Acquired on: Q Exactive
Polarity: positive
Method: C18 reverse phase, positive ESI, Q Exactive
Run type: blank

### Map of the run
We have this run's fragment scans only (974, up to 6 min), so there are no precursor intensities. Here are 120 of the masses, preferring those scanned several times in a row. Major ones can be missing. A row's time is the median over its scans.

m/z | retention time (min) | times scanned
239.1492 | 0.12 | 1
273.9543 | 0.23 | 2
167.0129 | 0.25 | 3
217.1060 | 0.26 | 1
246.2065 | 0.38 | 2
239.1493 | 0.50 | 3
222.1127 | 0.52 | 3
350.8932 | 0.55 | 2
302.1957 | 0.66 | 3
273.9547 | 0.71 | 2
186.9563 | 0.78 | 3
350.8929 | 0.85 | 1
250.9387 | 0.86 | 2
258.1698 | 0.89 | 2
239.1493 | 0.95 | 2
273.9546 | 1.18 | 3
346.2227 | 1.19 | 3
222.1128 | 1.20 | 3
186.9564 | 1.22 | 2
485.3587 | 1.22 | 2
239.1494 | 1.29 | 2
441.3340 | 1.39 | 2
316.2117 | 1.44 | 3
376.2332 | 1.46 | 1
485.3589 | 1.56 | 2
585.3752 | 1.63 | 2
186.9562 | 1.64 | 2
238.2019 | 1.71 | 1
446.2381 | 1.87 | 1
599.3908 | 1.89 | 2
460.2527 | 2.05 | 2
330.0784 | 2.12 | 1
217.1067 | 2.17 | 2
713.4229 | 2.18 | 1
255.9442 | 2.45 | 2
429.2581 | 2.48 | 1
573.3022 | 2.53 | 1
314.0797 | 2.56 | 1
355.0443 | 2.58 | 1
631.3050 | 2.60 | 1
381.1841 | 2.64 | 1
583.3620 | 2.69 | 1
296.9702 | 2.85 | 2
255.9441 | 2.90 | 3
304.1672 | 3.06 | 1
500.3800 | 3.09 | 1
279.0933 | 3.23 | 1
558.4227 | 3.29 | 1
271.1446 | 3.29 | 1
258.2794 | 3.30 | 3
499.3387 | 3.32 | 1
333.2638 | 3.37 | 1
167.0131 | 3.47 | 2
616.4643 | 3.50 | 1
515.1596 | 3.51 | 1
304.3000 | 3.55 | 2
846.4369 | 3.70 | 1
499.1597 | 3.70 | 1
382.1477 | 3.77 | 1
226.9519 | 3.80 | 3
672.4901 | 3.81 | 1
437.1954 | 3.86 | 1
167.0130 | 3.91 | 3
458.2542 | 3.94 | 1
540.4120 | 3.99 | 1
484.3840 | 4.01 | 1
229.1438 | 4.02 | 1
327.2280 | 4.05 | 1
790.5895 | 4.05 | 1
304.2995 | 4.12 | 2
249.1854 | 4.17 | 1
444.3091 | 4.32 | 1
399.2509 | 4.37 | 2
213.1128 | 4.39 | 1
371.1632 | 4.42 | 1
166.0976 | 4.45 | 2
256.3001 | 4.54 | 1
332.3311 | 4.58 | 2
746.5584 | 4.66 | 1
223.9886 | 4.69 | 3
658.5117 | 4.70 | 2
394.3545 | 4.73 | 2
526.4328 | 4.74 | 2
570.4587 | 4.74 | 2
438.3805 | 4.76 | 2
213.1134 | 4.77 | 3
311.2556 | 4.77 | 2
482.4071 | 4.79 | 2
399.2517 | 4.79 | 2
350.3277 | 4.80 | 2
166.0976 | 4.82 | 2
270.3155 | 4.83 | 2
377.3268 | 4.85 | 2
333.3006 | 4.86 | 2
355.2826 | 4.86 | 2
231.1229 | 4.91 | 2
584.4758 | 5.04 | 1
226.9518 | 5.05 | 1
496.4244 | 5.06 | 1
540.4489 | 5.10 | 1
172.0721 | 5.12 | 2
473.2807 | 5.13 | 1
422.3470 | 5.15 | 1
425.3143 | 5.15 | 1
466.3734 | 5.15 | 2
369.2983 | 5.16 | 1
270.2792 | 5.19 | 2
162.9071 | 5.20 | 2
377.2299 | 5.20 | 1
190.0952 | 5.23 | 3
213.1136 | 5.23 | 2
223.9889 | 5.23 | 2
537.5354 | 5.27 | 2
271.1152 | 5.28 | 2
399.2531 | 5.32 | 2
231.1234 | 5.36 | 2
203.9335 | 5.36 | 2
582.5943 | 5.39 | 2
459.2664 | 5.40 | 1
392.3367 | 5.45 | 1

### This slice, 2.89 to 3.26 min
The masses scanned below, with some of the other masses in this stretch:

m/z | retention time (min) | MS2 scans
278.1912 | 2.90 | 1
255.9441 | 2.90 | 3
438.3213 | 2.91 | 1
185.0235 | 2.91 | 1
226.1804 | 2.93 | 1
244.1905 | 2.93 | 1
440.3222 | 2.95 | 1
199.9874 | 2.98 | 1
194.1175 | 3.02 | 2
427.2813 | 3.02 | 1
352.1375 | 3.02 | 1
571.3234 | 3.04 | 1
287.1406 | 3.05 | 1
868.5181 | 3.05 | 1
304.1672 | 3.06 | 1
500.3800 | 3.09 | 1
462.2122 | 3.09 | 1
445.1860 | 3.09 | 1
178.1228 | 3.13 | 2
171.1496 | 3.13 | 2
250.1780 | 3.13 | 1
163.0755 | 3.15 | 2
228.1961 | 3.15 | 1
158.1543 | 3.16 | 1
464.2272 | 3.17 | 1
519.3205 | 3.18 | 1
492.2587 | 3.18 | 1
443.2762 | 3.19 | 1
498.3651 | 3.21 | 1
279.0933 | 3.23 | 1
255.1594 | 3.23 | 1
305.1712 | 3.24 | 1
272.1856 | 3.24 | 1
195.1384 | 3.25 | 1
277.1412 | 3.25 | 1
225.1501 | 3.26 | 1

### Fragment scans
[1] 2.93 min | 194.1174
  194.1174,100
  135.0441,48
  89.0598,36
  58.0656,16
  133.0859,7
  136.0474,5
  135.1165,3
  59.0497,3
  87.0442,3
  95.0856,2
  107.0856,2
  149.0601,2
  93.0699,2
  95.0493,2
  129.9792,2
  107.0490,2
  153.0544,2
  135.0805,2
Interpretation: Composition C11H16NO2+; not identified further. Confidence 1.00.
Fragment ions:
  m/z 58.0656 C3H8N+ loss of C8H8O2
  m/z 59.0497 C3H7O+ loss of C8H9NO
  m/z 87.0442 C4H7O2+ loss of C7H9N
  m/z 93.0699 C7H9+ loss of C4H7NO2
  m/z 95.0493 C6H7O+ loss of C5H9NO
  m/z 95.0856 C7H11+ loss of C4H5NO2
  m/z 107.0490 C7H7O+ loss of C4H9NO
  m/z 107.0856 C8H11+ loss of C3H5NO2
  m/z 135.0441 C8H7O2+ loss of C3H9N
  m/z 135.0805 C9H11O+ loss of C2H5NO
  m/z 135.1165 C10H15+ loss of CHNO2
  m/z 149.0601 C9H9O2+ loss of C2H7N
  m/z 194.1174 C11H16NO2+ precursor
Chance of each structure for C11H16NO2 [M]+:
  (4-carboxyphenyl)methyl-trimethylazanium, C[N+](C)(C)Cc1ccc(C(=O)O)cc1: 0.15
  not listed: 0.85

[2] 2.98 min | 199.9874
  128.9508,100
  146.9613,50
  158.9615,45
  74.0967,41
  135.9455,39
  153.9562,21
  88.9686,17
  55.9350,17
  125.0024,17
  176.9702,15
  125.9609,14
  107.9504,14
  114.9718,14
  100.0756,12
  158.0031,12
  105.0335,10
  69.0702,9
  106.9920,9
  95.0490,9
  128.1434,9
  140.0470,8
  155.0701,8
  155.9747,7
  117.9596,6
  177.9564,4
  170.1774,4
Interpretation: Likely inorganic or metal-containing ion. Confidence 0.80.

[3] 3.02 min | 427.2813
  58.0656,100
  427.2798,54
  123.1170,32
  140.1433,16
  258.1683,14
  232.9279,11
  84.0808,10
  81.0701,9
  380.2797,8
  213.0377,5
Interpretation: C22H39N2O6+; most likely C22H38N2O6 as [M+H]+. No structure assigned. Confidence 0.76.
Fragment ions:
  m/z 58.0656 C3H8N+
  m/z 81.0701 C6H9+
  m/z 84.0808 C5H10N+
  m/z 123.1170 C9H15+
  m/z 140.1433 C9H18N+
  m/z 427.2798 C22H39N2O6+ precursor

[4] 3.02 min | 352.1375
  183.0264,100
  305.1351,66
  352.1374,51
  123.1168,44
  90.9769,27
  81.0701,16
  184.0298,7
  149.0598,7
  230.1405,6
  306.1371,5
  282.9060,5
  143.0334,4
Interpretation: Fragments with one fitting formula: 123.1168 C9H15+, 81.0701 C6H9+. Candidate ion formulas, none certain: C21H22NO2S+ 0.11. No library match.

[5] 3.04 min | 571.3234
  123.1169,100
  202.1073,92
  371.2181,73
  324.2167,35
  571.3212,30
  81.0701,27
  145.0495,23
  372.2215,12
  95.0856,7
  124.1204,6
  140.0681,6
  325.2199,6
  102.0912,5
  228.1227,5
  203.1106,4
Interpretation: Fragments with one fitting formula: 123.1169 C9H15+, 102.0912 C5H12NO+, 95.0856 C7H11+, 81.0701 C6H9+. No confident formula. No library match.

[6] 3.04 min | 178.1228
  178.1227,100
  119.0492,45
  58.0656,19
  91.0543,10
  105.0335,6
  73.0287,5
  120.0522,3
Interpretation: [M]+ of C11H16NO, probably trimethyl(phenacyl)azanium, C[N+](C)(C)CC(=O)c1ccccc1. Confidence 0.76.
Fragment ions:
  m/z 58.0656 C3H8N+ dimethyliminium
  m/z 91.0543 C7H7+ loss of C4H9NO
  m/z 105.0335 C7H5O+ benzoyl
  m/z 119.0492 C8H7O+ (piece *CC(=O)c1ccccc1)
  m/z 178.1227 C11H16NO+ precursor
Chance of each structure for C11H16NO [M]+:
  trimethyl(phenacyl)azanium, C[N+](C)(C)CC(=O)c1ccccc1: 0.76
  not listed: 0.24

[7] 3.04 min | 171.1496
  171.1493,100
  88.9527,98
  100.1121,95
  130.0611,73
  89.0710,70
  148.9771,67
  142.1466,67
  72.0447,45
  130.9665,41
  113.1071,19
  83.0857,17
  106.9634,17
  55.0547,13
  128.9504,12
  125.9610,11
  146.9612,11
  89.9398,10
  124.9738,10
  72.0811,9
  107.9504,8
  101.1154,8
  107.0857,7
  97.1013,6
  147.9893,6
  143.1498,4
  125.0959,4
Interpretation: C9H19N2O+; most likely C9H18N2O as [M+H]+. No structure assigned.

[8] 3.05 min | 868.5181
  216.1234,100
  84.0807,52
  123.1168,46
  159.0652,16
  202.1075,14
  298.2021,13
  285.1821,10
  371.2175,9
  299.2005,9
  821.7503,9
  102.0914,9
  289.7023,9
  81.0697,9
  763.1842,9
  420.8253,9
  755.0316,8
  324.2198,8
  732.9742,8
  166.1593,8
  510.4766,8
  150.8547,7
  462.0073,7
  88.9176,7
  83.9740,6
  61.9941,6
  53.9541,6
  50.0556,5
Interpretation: Fragments with one fitting formula: 166.1593 C11H20N+, 123.1168 C9H15+, 102.0914 C5H12NO+, 84.0807 C5H10N+, 81.0697 C6H9+. Possible markers: 84.0807 (lysine or pipecolate immonium). No confident formula. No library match.

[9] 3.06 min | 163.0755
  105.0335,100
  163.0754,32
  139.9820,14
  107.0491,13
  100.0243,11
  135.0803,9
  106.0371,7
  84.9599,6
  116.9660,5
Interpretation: Composition C10H11O2+; not identified further. This scan alone may not settle the call. Confidence 0.98.
Fragment ions:
  m/z 105.0335 C7H5O+ loss of C3H6O
  m/z 107.0491 C7H7O+ loss of C3H4O
  m/z 135.0803 C9H11O+ loss of CO
  m/z 163.0754 C10H11O2+ precursor
Chance of each structure for C10H10O2 [M+H]+:
  Allyl benzoate, C=CCOC(=O)c1ccccc1: 0.43
  Benzoylacetone, CC(=O)CC(=O)c1ccccc1: 0.16
  not listed: 0.41

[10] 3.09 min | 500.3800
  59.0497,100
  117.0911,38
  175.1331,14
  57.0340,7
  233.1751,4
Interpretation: [M+NH4]+ of C24H50O9, probably PPG (8), CC(O)COC(C)COC(C)COC(C)COC(C)COC(C)COC(C)COC(C)CO. Confidence 0.72. Class: Organooxygen compounds.
Fragment ions:
  m/z 57.0340 C3H5O+
  m/z 59.0497 C3H7O+
  m/z 117.0911 C6H13O2+
  m/z 175.1331 C9H19O3+
  m/z 233.1751 C12H25O4+
Chance of each structure for C24H50O9 [M+NH4]+:
  PPG (8), CC(O)COC(C)COC(C)COC(C)COC(C)COC(C)COC(C)COC(C)CO: 0.72
  CC(O)COC(C)COC(C)COC(C)COCC(C)OCC(C)OCC(C)OCC(C)O: 0.06
  not listed: 0.22

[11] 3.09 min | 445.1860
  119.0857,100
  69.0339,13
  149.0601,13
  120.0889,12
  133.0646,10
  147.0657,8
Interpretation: C24H29O8+; most likely C24H28O8 as [M+H]+. No structure assigned. Confidence 0.75.
Fragment ions:
  m/z 69.0339 C4H5O+
  m/z 119.0857 C9H11+
  m/z 133.0646 C9H9O+
  m/z 147.0657 C6H11O4+
  m/z 149.0601 C9H9O2+

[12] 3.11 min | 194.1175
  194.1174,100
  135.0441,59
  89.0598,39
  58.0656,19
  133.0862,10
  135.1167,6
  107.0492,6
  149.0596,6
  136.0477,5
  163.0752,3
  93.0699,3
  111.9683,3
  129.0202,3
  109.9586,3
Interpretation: Composition C11H16NO2+; not identified further. Confidence 1.00.
Fragment ions:
  m/z 58.0656 C3H8N+ loss of C8H8O2
  m/z 93.0699 C7H9+ loss of C4H7NO2
  m/z 107.0492 C7H7O+ loss of C4H9NO
  m/z 135.0441 C8H7O2+ loss of C3H9N
  m/z 135.1167 C10H15+ loss of CHNO2
  m/z 149.0596 C9H9O2+ loss of C2H7N
  m/z 163.0752 C10H11O2+ loss of CH5N
  m/z 194.1174 C11H16NO2+ precursor
Chance of each structure for C11H16NO2 [M]+:
  (4-carboxyphenyl)methyl-trimethylazanium, C[N+](C)(C)Cc1ccc(C(=O)O)cc1: 0.15
  not listed: 0.85

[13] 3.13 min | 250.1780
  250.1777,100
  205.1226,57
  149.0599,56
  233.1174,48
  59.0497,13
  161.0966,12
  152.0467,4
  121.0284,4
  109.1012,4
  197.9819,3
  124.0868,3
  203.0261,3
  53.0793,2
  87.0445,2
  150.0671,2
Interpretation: Composition C13H25NNaO2+; not identified further. Another ion of the same compound would help confirm this. Much of the strong signal is not assigned to this ion.

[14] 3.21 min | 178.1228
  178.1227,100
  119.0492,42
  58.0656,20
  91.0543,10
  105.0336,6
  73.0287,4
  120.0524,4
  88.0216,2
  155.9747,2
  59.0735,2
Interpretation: Composition C11H16NO+; not identified further. Confidence 1.00. Class: Benzene and substituted derivatives.
Fragment ions:
  m/z 58.0656 C3H8N+ loss of C8H8O
  m/z 91.0543 C7H7+ loss of C4H9NO
  m/z 105.0336 C7H5O+ loss of C4H11N
  m/z 119.0492 C8H7O+ loss of C3H9N
  m/z 178.1227 C11H16NO+ precursor
Chance of each structure for C11H16NO [M]+:
  (3-formylphenyl)methyl-trimethylazanium, C[N+](C)(C)Cc1cccc(C=O)c1: 0.34
  (2-formylphenyl)methyl-trimethylazanium, C[N+](C)(C)Cc1ccccc1C=O: 0.27
  trimethyl(phenacyl)azanium, C[N+](C)(C)CC(=O)c1ccccc1: 0.16
  (4-formylphenyl)methyl-trimethylazanium, C[N+](C)(C)Cc1ccc(C=O)cc1: 0.04
  not listed: 0.19

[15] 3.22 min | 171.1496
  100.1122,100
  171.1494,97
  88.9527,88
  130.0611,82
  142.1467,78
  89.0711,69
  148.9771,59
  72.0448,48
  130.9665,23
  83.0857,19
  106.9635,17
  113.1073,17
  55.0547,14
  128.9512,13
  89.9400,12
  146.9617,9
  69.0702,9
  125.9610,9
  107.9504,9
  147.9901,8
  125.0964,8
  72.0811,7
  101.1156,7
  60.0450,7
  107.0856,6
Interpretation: C9H19N2O+; most likely C9H18N2O as [M+H]+. No structure assigned. Confidence 0.93.
Fragment ions:
  m/z 55.0547 C4H7+ loss of C5H12N2O
  m/z 60.0450 C2H6NO+ loss of C7H13N
  m/z 69.0702 C5H9+ loss of C4H10N2O
  m/z 72.0448 C3H6NO+ loss of C6H13N
  m/z 72.0811 C4H10N+ loss of C5H9NO
  m/z 83.0857 C6H11+ loss of C3H8N2O
  m/z 89.0711 C3H9N2O+ loss of C6H10
  m/z 100.1122 C6H14N+ loss of C3H5NO
  m/z 107.0856 C8H11+
  m/z 113.1073 C6H13N2+ loss of C3H6O
  m/z 125.0964 C8H13O+ loss of CH6N2
  m/z 171.1494 C9H19N2O+ precursor

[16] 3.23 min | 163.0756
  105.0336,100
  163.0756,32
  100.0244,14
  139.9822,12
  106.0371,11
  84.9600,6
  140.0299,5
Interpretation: Composition C10H11O2+; not identified further. Confidence 0.94.
Fragment ions:
  m/z 105.0336 C7H5O+ loss of C3H6O
  m/z 163.0756 C10H11O2+ precursor
Chance of each structure:
  3-hydroxypropyl benzoate, O=C(OCCCO)c1ccccc1 as [M+H-H2O]+: 0.05
  Benzoylacetone, CC(=O)CC(=O)c1ccccc1 as [M+H]+: 0.05
  Allyl benzoate, C=CCOC(=O)c1ccccc1 as [M+H]+: 0.04
  not listed: 0.86

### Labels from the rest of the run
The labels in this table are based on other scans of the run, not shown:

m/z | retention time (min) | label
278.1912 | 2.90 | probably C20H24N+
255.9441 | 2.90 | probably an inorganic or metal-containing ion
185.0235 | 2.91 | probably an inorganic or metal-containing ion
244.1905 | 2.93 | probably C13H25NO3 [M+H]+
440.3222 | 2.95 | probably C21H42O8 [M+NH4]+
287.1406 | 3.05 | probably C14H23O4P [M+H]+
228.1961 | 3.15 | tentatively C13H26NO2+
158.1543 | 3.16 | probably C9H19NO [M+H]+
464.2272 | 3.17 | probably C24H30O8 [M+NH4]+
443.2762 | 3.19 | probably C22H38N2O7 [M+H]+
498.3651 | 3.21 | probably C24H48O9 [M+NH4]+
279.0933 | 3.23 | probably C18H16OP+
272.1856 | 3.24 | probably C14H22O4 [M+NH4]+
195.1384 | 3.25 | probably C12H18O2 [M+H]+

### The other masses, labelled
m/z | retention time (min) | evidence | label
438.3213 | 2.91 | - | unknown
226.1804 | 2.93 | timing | probably [M+H-H2O]+ of the molecule that gives 244.1905 (C13H25NO3)
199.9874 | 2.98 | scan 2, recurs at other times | probably an inorganic or metal-containing ion (perhaps background, or a peak's tail)
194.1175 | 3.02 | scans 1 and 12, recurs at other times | C11H16NO2+ (perhaps background, or a peak's tail)
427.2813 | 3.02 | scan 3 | probably C22H38N2O6 [M+H]+
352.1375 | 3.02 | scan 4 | unknown
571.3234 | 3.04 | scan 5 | unknown
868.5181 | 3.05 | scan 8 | unknown
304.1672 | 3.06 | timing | probably [M+NH4]+ of the molecule that gives 287.1406 (C14H23O4P)
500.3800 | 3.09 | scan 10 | likely PPG (8), C24H50O9 [M+NH4]+, usually a lab contaminant
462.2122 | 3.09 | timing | probably [M+NH4]+ of the molecule that gives 445.1860 (C24H28O8)
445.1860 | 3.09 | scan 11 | probably C24H28O8 [M+H]+
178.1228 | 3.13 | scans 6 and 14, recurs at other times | likely trimethyl(phenacyl)azanium, C11H16NO [M]+ (perhaps background, or a peak's tail)
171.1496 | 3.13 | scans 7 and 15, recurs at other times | probably C9H18N2O [M+H]+ (perhaps background, or a peak's tail)
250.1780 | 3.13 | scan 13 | probably C13H25NNaO2+ (the spectrum may be mixed)
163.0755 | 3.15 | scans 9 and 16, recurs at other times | probably C10H11O2+ (perhaps background, or a peak's tail)
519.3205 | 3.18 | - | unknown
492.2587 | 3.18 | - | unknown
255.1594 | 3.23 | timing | probably [M+H]+ of the molecule that gives 272.1856 (C14H22O4)
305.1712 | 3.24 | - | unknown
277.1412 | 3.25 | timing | probably [M+Na]+ of the molecule that gives 272.1856 (C14H22O4)
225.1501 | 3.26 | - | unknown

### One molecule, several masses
- At 2.93 min, 2 masses probably come from one molecule, C13H25NO3: 244.1905 [M+H]+ and 226.1804 [M+H-H2O]+.
- At 3.05 min, 2 masses probably come from one molecule, C14H23O4P: 287.1406 [M+H]+ and 304.1672 [M+NH4]+.
- At 3.09 min, 2 masses probably come from one molecule, C24H28O8: 445.1860 [M+H]+ and 462.2122 [M+NH4]+.
- At 3.24 min, 3 masses probably come from one molecule, C14H22O4: 272.1856 [M+NH4]+, 255.1594 [M+H]+ and 277.1412 [M+Na]+.